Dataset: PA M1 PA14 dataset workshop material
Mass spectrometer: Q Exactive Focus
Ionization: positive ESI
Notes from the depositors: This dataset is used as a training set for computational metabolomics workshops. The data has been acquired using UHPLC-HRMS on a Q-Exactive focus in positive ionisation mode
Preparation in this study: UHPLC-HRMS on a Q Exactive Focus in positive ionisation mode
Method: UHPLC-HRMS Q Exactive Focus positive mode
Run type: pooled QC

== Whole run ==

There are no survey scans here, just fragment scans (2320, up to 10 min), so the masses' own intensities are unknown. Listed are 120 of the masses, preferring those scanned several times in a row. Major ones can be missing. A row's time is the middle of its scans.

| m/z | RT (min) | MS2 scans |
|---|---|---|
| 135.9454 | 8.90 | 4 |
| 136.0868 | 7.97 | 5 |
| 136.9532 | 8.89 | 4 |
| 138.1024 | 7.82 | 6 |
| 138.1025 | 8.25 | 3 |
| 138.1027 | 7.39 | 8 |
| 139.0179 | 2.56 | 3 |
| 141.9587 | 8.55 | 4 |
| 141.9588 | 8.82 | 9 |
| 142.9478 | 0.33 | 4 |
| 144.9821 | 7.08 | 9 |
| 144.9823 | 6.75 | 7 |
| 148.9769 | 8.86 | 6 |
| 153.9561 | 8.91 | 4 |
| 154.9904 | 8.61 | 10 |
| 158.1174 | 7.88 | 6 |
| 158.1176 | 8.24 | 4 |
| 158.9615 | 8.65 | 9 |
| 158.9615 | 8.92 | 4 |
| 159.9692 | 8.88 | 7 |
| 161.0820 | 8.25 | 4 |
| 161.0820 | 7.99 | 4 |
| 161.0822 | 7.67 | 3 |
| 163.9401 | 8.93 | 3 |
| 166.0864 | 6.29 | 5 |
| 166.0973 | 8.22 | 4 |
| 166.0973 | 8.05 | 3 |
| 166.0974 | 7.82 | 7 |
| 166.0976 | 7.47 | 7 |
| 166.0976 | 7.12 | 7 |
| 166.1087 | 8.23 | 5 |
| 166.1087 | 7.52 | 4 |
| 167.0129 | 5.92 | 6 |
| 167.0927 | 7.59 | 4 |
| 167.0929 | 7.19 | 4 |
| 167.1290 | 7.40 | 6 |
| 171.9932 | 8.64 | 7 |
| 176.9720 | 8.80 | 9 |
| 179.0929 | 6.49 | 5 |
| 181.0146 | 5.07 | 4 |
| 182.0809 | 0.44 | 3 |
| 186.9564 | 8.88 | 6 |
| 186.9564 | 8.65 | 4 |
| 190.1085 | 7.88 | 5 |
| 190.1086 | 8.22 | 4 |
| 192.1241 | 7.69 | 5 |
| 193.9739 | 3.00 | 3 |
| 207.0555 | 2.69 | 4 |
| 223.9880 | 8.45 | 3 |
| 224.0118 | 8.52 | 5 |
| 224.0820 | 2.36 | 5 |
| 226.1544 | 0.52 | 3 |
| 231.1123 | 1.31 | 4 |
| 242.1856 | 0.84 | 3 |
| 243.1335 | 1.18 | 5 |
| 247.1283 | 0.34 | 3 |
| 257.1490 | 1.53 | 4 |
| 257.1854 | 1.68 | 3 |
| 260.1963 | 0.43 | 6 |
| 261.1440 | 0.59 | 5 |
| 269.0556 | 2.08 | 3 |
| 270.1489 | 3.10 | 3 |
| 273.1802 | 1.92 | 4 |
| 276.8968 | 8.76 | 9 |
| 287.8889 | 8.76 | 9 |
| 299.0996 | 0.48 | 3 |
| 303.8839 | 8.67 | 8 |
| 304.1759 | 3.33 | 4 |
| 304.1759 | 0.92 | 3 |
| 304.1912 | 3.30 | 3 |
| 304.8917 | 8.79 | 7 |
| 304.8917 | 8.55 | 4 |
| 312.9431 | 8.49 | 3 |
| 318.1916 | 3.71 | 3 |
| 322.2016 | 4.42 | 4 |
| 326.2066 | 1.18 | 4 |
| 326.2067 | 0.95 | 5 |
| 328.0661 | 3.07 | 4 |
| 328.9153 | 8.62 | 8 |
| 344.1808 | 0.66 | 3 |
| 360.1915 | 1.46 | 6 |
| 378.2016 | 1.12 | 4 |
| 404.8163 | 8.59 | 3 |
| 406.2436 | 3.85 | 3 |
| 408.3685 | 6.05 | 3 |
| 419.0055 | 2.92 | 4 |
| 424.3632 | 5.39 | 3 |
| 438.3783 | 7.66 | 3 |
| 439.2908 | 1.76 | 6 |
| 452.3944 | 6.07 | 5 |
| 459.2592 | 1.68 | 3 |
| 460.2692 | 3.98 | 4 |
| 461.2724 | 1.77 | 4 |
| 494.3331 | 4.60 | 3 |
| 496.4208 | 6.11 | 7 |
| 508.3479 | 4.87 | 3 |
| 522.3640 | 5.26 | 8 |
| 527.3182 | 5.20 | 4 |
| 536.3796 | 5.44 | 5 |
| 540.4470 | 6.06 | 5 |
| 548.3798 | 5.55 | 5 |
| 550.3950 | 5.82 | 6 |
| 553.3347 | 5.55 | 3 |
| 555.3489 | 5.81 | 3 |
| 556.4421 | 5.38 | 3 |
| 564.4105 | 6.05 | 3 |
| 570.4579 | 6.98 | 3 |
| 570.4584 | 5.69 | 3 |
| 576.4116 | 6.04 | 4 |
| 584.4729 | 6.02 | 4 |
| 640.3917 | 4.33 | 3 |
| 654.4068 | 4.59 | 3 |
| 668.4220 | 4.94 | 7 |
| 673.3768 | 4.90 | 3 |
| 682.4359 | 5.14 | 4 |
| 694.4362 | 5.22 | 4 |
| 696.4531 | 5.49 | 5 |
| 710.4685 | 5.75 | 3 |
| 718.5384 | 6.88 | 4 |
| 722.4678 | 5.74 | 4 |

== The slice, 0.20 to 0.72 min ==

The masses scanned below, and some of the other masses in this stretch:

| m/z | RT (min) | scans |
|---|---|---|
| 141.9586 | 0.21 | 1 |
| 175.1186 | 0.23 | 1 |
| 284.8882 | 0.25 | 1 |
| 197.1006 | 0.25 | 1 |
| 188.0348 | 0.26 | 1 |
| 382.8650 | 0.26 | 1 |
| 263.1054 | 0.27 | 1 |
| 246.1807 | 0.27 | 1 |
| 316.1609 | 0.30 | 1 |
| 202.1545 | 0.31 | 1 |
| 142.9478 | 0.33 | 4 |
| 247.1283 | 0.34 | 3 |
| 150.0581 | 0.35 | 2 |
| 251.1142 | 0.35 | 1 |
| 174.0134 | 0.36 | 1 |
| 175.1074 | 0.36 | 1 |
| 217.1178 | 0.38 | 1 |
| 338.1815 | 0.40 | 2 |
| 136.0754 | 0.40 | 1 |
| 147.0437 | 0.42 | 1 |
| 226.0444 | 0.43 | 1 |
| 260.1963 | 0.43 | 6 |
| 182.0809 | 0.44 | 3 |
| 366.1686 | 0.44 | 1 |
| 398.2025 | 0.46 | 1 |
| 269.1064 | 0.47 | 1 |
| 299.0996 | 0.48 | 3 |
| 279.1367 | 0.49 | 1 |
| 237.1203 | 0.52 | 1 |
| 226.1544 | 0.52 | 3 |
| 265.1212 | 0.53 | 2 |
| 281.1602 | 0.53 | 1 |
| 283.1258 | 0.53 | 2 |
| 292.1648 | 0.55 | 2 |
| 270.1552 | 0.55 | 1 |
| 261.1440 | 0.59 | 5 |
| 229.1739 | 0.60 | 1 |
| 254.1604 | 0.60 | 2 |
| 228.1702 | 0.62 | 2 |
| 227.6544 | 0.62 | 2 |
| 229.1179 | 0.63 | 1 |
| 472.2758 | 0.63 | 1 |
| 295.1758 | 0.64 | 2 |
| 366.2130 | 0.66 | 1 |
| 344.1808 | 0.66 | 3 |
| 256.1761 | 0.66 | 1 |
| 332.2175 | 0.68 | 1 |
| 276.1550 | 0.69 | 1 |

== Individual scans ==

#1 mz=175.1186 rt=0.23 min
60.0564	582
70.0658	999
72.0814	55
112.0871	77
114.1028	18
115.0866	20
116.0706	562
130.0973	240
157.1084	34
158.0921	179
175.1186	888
Putatively Arginine (C6H14N4O2, [M+H]+): N=C(N)NCCCC(N)C(=O)O.
Peak formulas, by exact mass: 175.1186 = C6H15N4O2+ (precursor); 158.0921 = C6H12N3O2+; 157.1084 = C6H13N4O+; 130.0973 = C5H12N3O+; 116.0706 = C5H10NO2+ (*CCCC(N)C(=O)O); 115.0866 = C5H11N2O+; 114.1028 = C5H12N3+; 112.0871 = C5H10N3+; 72.0814 = C4H10N+; 70.0658 = C4H8N+

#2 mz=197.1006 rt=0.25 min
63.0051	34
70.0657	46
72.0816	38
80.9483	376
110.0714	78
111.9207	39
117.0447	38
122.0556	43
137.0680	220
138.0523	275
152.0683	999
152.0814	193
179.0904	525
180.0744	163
Appears at about the same time as scan 1, and together they fit one molecule, C6H14N4O2, as [M+H]+ there and [M+Na]+ here. That would make the ion C6H14N4NaO2+.

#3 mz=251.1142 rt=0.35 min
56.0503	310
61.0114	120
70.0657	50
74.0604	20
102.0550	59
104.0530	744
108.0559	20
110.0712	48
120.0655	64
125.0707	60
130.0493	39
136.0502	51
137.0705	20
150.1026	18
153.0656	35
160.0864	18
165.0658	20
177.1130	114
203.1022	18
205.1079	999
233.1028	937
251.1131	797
Likely formula C11H14N4O3 ([M+H]+, ion C11H15N4O3+). A better scan would help confirm this. (p = 0.78).
Peak formulas, by exact mass: 251.1131 = C11H15N4O3+ (precursor); 233.1028 = C11H13N4O2+; 205.1079 = C10H13N4O+; 136.0502 = C6H6N3O+; 125.0707 = C6H9N2O+; 120.0655 = C4H10NO3+; 110.0712 = C5H8N3+; 102.0550 = C4H8NO2+; 70.0657 = C4H8N+; 56.0503 = C3H6N+

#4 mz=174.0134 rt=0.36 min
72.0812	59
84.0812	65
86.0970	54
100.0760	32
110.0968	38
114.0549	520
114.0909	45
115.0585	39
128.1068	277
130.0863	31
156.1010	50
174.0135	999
No annotation.

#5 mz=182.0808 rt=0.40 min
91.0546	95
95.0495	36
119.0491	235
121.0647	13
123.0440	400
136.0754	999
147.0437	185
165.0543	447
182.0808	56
C9H11NO3, seen as [M+H]+. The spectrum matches Tyrosine, NC(Cc1ccc(O)cc1)C(=O)O (MSI level 2).
Peak formulas, by exact mass: 182.0808 = C9H12NO3+ (precursor); 165.0543 = C9H9O3+; 147.0437 = C9H7O2+; 136.0754 = C8H10NO+; 123.0440 = C7H7O2+; 121.0647 = C8H9O+; 119.0491 = C8H7O+; 95.0495 = C6H7O+; 91.0546 = C7H7+

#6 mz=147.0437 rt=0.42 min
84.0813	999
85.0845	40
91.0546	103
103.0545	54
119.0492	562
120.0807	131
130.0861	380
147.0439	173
Neutral losses: CO to 119.0492. Fragments with one fitting formula: 103.0545 C8H7+, 91.0546 C7H7+, 84.0813 C5H10N+. Often a marker: 84.0813 (lysine or pipecolate immonium); isomers are possible.

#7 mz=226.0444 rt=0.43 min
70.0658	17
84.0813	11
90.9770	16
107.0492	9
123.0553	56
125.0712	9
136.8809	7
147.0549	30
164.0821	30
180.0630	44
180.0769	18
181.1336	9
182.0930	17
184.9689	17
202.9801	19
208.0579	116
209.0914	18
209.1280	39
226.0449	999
Elutes with scan 5, and together they fit one molecule, C9H11NO3, as [M+H]+ there and [M+2Na-H]+ here. From this scan alone: Fragments with one fitting formula: 123.0553 C6H7N2O+.

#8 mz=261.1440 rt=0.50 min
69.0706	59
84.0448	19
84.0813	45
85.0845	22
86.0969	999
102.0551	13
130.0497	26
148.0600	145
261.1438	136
C11H20N2O5, seen as [M+H]+. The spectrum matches Leu-Glu, CC(C)CC(N)C(=O)NC(CCC(=O)O)C(=O)O (MSI level 2). The spectrum does not separate it from Isoleucylglutamate (CCC(C)C(N)C(=O)NC(CCC(=O)O)C(=O)O).
Peak formulas, by exact mass: 261.1438 = C11H21N2O5+ (precursor); 148.0600 = C5H10NO4+; 130.0497 = C5H8NO3+; 102.0551 = C4H8NO2+; 86.0969 = C5H12N+; 84.0813 = C5H10N+; 84.0448 = C4H6NO+; 69.0706 = C5H9+

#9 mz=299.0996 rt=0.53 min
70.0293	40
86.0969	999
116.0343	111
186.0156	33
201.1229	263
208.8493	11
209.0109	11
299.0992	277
Likely formula C9H19N2O7P ([M+H]+, ion C9H20N2O7P+). (p = 0.97). Likely class: Carboxylic acids and derivatives.
Peak formulas, by exact mass: 299.0992 = C9H20N2O7P+ (precursor); 201.1229 = C9H17N2O3+; 116.0343 = C4H6NO3+; 86.0969 = C5H12N+; 70.0293 = C3H4NO+
Possible structures for C9H19N2O7P [M+H]+ (probability): 19% CCC(C)C(N)C(=O)NC(COP(=O)(O)O)C(=O)O (in silico); 4% CC(C)CC(N)C(=O)NC(COP(=O)(O)O)C(=O)O (in silico); 77% other

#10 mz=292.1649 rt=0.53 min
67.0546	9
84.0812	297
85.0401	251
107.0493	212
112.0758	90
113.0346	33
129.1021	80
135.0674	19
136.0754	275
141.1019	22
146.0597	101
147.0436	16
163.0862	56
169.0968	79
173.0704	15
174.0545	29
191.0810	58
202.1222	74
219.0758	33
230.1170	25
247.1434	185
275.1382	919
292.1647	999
Likely formula C15H21N3O3 ([M+H]+, ion C15H22N3O3+). (p = 0.97). Likely class: Carboxylic acids and derivatives.
Peak formulas, by exact mass: 292.1647 = C15H22N3O3+ (precursor); 275.1382 = C15H19N2O3+; 247.1434 = C14H19N2O2+; 202.1222 = C13H16NO+; 191.0810 = C10H11N2O2+; 169.0968 = C8H13N2O2+; 163.0862 = C9H11N2O+; 146.0597 = C9H8NO+; 136.0754 = C8H10NO+; 129.1021 = C6H13N2O+; 112.0758 = C6H10NO+; 107.0493 = C7H7O+; 85.0401 = C3H5N2O+; 84.0812 = C5H10N+

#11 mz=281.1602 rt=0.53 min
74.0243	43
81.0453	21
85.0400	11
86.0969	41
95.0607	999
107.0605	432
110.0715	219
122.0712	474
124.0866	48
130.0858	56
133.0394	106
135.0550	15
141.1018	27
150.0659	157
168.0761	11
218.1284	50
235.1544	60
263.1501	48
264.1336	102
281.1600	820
Likely formula C13H20N4O3 ([M+H]+, ion C13H21N4O3+). (p = 0.97). Likely class: Carboxylic acids and derivatives.
Peak formulas, by exact mass: 281.1600 = C13H21N4O3+ (precursor); 264.1336 = C13H18N3O3+; 263.1501 = C13H19N4O2+; 235.1544 = C12H19N4O+; 218.1284 = C12H16N3O+; 150.0659 = C7H8N3O+; 133.0394 = C7H5N2O+; 130.0858 = C6H12NO2+; 124.0866 = C6H10N3+; 122.0712 = C6H8N3+; 110.0715 = C5H8N3+; 107.0605 = C6H7N2+; 95.0607 = C5H7N2+; 86.0969 = C5H12N+; 74.0243 = C2H4NO2+

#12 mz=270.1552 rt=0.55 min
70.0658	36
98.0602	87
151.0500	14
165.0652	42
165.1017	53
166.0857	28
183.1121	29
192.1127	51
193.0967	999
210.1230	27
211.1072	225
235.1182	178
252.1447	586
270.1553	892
Likely formula C11H19N5O3 ([M+H]+, ion C11H20N5O3+). (p = 0.92).
Peak formulas, by exact mass: 270.1553 = C11H20N5O3+ (precursor); 252.1447 = C11H18N5O2+; 235.1182 = C11H15N4O2+; 211.1072 = C10H15N2O3+; 193.0967 = C10H13N2O2+; 192.1127 = C10H14N3O+; 165.1017 = C9H13N2O+; 165.0652 = C8H9N2O2+; 98.0602 = C5H8NO+
Possible structures for C11H19N5O3 [M+H]+ (probability): 16% N=C(N)NCCCC1NC(=O)C2(O)CCCN2C1=O (in silico); 3% N=C(N)NCCCC1(O)NC(=O)C2CCCN2C1=O (in silico); 81% other

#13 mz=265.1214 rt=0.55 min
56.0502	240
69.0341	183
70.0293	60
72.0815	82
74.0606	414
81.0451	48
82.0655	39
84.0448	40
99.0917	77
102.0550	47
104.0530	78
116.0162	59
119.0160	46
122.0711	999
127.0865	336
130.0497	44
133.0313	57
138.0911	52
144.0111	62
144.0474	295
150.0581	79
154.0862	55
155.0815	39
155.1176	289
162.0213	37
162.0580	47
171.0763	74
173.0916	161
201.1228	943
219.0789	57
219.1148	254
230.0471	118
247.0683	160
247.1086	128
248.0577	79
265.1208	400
Ion formula C10H21N2O4S+; adduct and structure open. (p = 1.00). Likely class: Carboxylic acids and derivatives.
Peak formulas, by exact mass: 265.1208 = C10H21N2O4S+ (precursor); 219.0789 = C8H15N2O3S+; 201.1228 = C9H17N2O3+; 173.0916 = C7H13N2O3+; 171.0763 = C7H11N2O3+; 162.0580 = C6H12NO2S+; 155.1176 = C8H15N2O+; 154.0862 = C8H12NO2+; 150.0581 = C5H12NO2S+; 144.0474 = C6H10NOS+; 144.0111 = C5H6NO2S+; 138.0911 = C8H12NO+; 133.0313 = C5H9O2S+; 130.0497 = C5H8NO3+; 127.0865 = C6H11N2O+; 119.0160 = C4H7O2S+; 116.0162 = C4H6NOS+; 104.0530 = C4H10NS+; 102.0550 = C4H8NO2+; 99.0917 = C5H11N2+; 81.0451 = C4H5N2+; 74.0606 = C3H8NO+; 72.0815 = C4H10N+; 70.0293 = C3H4NO+; 69.0341 = C4H5O+; 56.0502 = C3H6N+

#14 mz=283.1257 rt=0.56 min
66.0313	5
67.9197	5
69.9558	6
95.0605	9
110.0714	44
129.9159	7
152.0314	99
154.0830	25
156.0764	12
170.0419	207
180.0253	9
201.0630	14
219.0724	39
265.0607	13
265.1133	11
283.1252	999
Comes out with scan 8, and the two masses fit one molecule, C11H20N2O5, as [M+H]+ there and [M+Na]+ here. So this ion is probably C11H20N2NaO5+.
Peak formulas, by exact mass: 283.1252 = C11H20N2NaO5+ (precursor); 170.0419 = C5H9NNaO4+; 154.0830 = C6H13NNaO2+; 152.0314 = C5H7NNaO3+; 95.0605 = C5H7N2+
Possible structures for C11H20N2O5 [M+Na]+ (probability): 13% gamma-Glutamylleucine, CC(C)CC(NC(=O)CCC(N)C(=O)O)C(=O)O; 5% gamma-Glu-Ile, CCC(C)C(NC(=O)CCC(N)C(=O)O)C(=O)O; 4% Leu-Glu, CC(C)CC(N)C(=O)NC(CCC(=O)O)C(=O)O; 3% Glu-Leu, CC(C)CC(NC(=O)C(N)CCC(=O)O)C(=O)O; 75% other

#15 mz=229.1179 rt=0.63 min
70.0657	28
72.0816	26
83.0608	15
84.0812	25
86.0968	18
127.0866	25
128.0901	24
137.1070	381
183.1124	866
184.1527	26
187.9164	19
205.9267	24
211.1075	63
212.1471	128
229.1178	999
Likely formula C10H16N2O4 ([M+H]+, ion C10H17N2O4+). (p = 0.96). Likely class: Carboxylic acids and derivatives.
Peak formulas, by exact mass: 229.1178 = C10H17N2O4+ (precursor); 211.1075 = C10H15N2O3+; 183.1124 = C9H15N2O2+; 137.1070 = C8H13N2+

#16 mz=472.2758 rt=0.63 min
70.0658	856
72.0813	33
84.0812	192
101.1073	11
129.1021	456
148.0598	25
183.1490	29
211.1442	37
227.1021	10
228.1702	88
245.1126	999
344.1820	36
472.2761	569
Likely formula C21H37N5O7 ([M+H]+, ion C21H38N5O7+). (p = 0.99).
Peak formulas, by exact mass: 472.2761 = C21H38N5O7+ (precursor); 245.1126 = C10H17N2O5+; 228.1702 = C11H22N3O2+; 129.1021 = C6H13N2O+; 84.0812 = C5H10N+; 70.0658 = C4H8N+
Possible structures for C21H37N5O7 [M+H]+ (probability): 20% CC(C)C(NC(=O)C(N)CCCCN)C(=O)N1CCCC1C(=O)NC(CCC(=O)O)C(=O)O (in silico); 80% other

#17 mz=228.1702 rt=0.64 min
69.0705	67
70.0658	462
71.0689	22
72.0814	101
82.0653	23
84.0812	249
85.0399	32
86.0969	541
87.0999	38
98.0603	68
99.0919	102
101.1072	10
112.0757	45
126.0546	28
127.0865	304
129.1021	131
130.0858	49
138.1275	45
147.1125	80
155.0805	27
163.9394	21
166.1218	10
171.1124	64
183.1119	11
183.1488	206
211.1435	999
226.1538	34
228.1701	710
Likely formula C11H21N3O2 ([M+H]+, ion C11H22N3O2+). (p = 0.79).
Peak formulas, by exact mass: 228.1701 = C11H22N3O2+ (precursor); 211.1435 = C11H19N2O2+; 183.1488 = C10H19N2O+; 171.1124 = C8H15N2O2+; 147.1125 = C6H15N2O2+; 138.1275 = C9H16N+; 130.0858 = C6H12NO2+; 129.1021 = C6H13N2O+; 127.0865 = C6H11N2O+; 112.0757 = C6H10NO+; 99.0919 = C5H11N2+; 98.0603 = C5H8NO+; 86.0969 = C5H12N+; 84.0812 = C5H10N+; 72.0814 = C4H10N+; 70.0658 = C4H8N+; 69.0705 = C5H9+
Possible structures for C11H21N3O2 [M+H]+ (probability): 10% CC(C)CC1NC(=O)C(CCCN)NC1=O (in silico); 4% 3-(4-aminobutyl)-6-propan-2-ylpiperazine-2,5-dione, CC(C)C1NC(=O)C(CCCCN)NC1=O (in silico); 86% other

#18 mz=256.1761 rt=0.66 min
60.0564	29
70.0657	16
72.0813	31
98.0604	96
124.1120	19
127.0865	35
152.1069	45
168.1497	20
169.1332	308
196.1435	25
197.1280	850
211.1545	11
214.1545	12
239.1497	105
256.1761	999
Likely formula C11H21N5O2 ([M+H]+, ion C11H22N5O2+). (p = 0.97). Likely class: Carboxylic acids and derivatives.
Peak formulas, by exact mass: 256.1761 = C11H22N5O2+ (precursor); 239.1497 = C11H19N4O2+; 197.1280 = C10H17N2O2+; 169.1332 = C9H17N2O+; 152.1069 = C9H14NO+; 127.0865 = C6H11N2O+; 98.0604 = C5H8NO+
Possible structures for C11H21N5O2 [M+H]+ (probability): 18% CC(C)C1NC(=O)C(CCCNC(=N)N)NC1=O (in silico); 82% other

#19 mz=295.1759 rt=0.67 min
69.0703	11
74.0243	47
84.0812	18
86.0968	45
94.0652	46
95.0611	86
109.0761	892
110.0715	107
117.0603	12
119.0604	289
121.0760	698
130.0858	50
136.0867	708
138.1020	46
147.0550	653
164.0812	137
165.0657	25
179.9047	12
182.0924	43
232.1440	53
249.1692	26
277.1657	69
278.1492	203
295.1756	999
Likely formula C14H22N4O3 ([M+H]+, ion C14H23N4O3+). (p = 0.93). Likely class: Carboxylic acids and derivatives.
Peak formulas, by exact mass: 295.1756 = C14H23N4O3+ (precursor); 278.1492 = C14H20N3O3+; 277.1657 = C14H21N4O2+; 232.1440 = C13H18N3O+; 182.0924 = C8H12N3O2+; 164.0812 = C8H10N3O+; 147.0550 = C8H7N2O+; 138.1020 = C7H12N3+; 136.0867 = C7H10N3+; 130.0858 = C6H12NO2+; 121.0760 = C7H9N2+; 119.0604 = C7H7N2+; 110.0715 = C5H8N3+; 109.0761 = C6H9N2+; 95.0611 = C5H7N2+; 94.0652 = C6H8N+; 86.0968 = C5H12N+; 74.0243 = C2H4NO2+

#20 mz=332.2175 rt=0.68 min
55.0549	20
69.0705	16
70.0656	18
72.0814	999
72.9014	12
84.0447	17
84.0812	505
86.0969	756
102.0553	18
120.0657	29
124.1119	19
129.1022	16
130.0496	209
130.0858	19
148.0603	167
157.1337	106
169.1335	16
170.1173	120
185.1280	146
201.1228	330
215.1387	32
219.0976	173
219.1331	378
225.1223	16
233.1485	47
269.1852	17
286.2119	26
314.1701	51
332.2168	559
Likely formula C15H29N3O5 ([M+H]+, ion C15H30N3O5+). (p = 0.99).
Peak formulas, by exact mass: 332.2168 = C15H30N3O5+ (precursor); 219.1331 = C9H19N2O4+; 219.0976 = C8H15N2O5+; 201.1228 = C9H17N2O3+; 185.1280 = C9H17N2O2+; 170.1173 = C9H16NO2+; 157.1337 = C8H17N2O+; 148.0603 = C5H10NO4+; 130.0496 = C5H8NO3+; 86.0969 = C5H12N+; 84.0812 = C5H10N+; 72.0814 = C4H10N+
Possible structures for C15H29N3O5 [M+H]+ (probability): 6% Ile-Thr-Val, CCC(C)C(N)C(=O)NC(C(=O)NC(C(=O)O)C(C)C)C(C)O; 5% Leu-Thr-Val, CC(C)CC(N)C(=O)NC(C(=O)NC(C(=O)O)C(C)C)C(C)O; 4% Ile-Val-Thr, CCC(C)C(N)C(=O)NC(C(=O)NC(C(=O)O)C(C)O)C(C)C; 85% other

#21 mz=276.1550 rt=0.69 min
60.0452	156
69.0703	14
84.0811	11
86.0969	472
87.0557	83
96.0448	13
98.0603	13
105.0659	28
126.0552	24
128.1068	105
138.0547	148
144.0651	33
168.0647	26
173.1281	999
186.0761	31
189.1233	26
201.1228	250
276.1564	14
Likely formula C11H21N3O5 ([M+H]+, ion C11H22N3O5+). (p = 0.98). Likely class: Carboxylic acids and derivatives.
Peak formulas, by exact mass: 276.1564 = C11H22N3O5+ (precursor); 201.1228 = C9H17N2O3+; 173.1281 = C8H17N2O2+; 138.0547 = C7H8NO2+; 128.1068 = C7H14NO+; 87.0557 = C3H7N2O+; 86.0969 = C5H12N+; 60.0452 = C2H6NO+
Possible structures for C11H21N3O5 [M+H]+ (probability): 15% Ser-Ile-Gly, CCC(C)C(NC(=O)C(N)CO)C(=O)NCC(=O)O; 3% Ser-Leu-Gly, CC(C)CC(NC(=O)C(N)CO)C(=O)NCC(=O)O; 82% other

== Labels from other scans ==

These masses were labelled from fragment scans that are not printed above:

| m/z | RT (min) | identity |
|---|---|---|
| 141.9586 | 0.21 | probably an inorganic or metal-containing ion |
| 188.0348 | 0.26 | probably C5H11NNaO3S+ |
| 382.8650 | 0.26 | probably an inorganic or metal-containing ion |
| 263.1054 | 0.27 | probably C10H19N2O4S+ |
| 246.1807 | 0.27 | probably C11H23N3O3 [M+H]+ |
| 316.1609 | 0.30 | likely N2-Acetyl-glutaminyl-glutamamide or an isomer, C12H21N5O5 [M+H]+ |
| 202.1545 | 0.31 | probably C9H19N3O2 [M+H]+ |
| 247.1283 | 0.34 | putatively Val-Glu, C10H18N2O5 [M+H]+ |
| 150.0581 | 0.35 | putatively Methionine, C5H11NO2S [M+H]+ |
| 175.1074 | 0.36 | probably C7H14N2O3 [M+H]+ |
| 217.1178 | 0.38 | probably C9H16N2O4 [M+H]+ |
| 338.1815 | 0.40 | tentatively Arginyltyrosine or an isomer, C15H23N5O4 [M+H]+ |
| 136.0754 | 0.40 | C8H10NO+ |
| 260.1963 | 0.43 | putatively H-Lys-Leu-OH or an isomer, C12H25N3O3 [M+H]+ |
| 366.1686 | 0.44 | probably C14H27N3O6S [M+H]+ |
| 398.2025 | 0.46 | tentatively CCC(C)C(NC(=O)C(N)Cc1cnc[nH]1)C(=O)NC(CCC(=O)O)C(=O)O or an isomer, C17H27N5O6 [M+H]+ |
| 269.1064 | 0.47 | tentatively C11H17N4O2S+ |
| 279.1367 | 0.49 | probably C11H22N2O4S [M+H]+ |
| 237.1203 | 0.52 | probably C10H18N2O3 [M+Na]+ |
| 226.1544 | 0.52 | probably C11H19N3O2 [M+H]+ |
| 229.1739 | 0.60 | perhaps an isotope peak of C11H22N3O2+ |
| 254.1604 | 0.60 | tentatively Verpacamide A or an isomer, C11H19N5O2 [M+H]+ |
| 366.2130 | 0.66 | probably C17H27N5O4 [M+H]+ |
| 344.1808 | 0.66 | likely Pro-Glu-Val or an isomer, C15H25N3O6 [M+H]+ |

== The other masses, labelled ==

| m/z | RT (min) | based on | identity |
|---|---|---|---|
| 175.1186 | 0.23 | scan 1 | putatively Arginine, C6H14N4O2 [M+H]+ |
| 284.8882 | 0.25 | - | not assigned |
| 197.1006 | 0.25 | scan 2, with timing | probably [M+Na]+ of the molecule that gives 175.1186 (putatively Arginine) |
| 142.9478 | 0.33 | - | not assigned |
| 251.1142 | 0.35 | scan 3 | probably C11H14N4O3 [M+H]+ |
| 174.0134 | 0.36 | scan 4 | not assigned |
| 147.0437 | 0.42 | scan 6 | not assigned |
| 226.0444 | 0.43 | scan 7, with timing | probably [M+2Na-H]+ of the molecule that gives 182.0809 (putatively Tyrosine) |
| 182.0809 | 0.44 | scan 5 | putatively Tyrosine, C9H11NO3 [M+H]+ |
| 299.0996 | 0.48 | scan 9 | probably C9H19N2O7P [M+H]+ |
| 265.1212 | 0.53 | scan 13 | C10H21N2O4S+ |
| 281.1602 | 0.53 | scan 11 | probably C13H20N4O3 [M+H]+ |
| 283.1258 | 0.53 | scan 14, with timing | probably [M+Na]+ of the molecule that gives 261.1440 (putatively Leu-Glu or an isomer) |
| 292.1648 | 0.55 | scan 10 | probably C15H21N3O3 [M+H]+ |
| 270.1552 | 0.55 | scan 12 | probably C11H19N5O3 [M+H]+ |
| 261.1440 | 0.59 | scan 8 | putatively Leu-Glu or an isomer, C11H20N2O5 [M+H]+ |
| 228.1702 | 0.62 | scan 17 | probably C11H21N3O2 [M+H]+ |
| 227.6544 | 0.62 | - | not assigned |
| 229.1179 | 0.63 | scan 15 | probably C10H16N2O4 [M+H]+ |
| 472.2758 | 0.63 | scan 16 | probably C21H37N5O7 [M+H]+ |
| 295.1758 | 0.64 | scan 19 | probably C14H22N4O3 [M+H]+ |
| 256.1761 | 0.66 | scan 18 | probably C11H21N5O2 [M+H]+ |
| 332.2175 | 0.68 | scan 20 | probably C15H29N3O5 [M+H]+ |
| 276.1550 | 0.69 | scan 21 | probably C11H21N3O5 [M+H]+ |

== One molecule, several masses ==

- At 0.23 min, 2 masses probably come from one molecule, putatively Arginine (C6H14N4O2): 175.1186 [M+H]+ and 197.1006 [M+Na]+.
- At 0.44 min, 2 masses probably come from one molecule, putatively Tyrosine (C9H11NO3): 182.0809 [M+H]+ and 226.0444 [M+2Na-H]+.
- At 0.59 min, 2 masses probably come from one molecule, putatively Leu-Glu or an isomer (C11H20N2O5): 261.1440 [M+H]+ and 283.1258 [M+Na]+.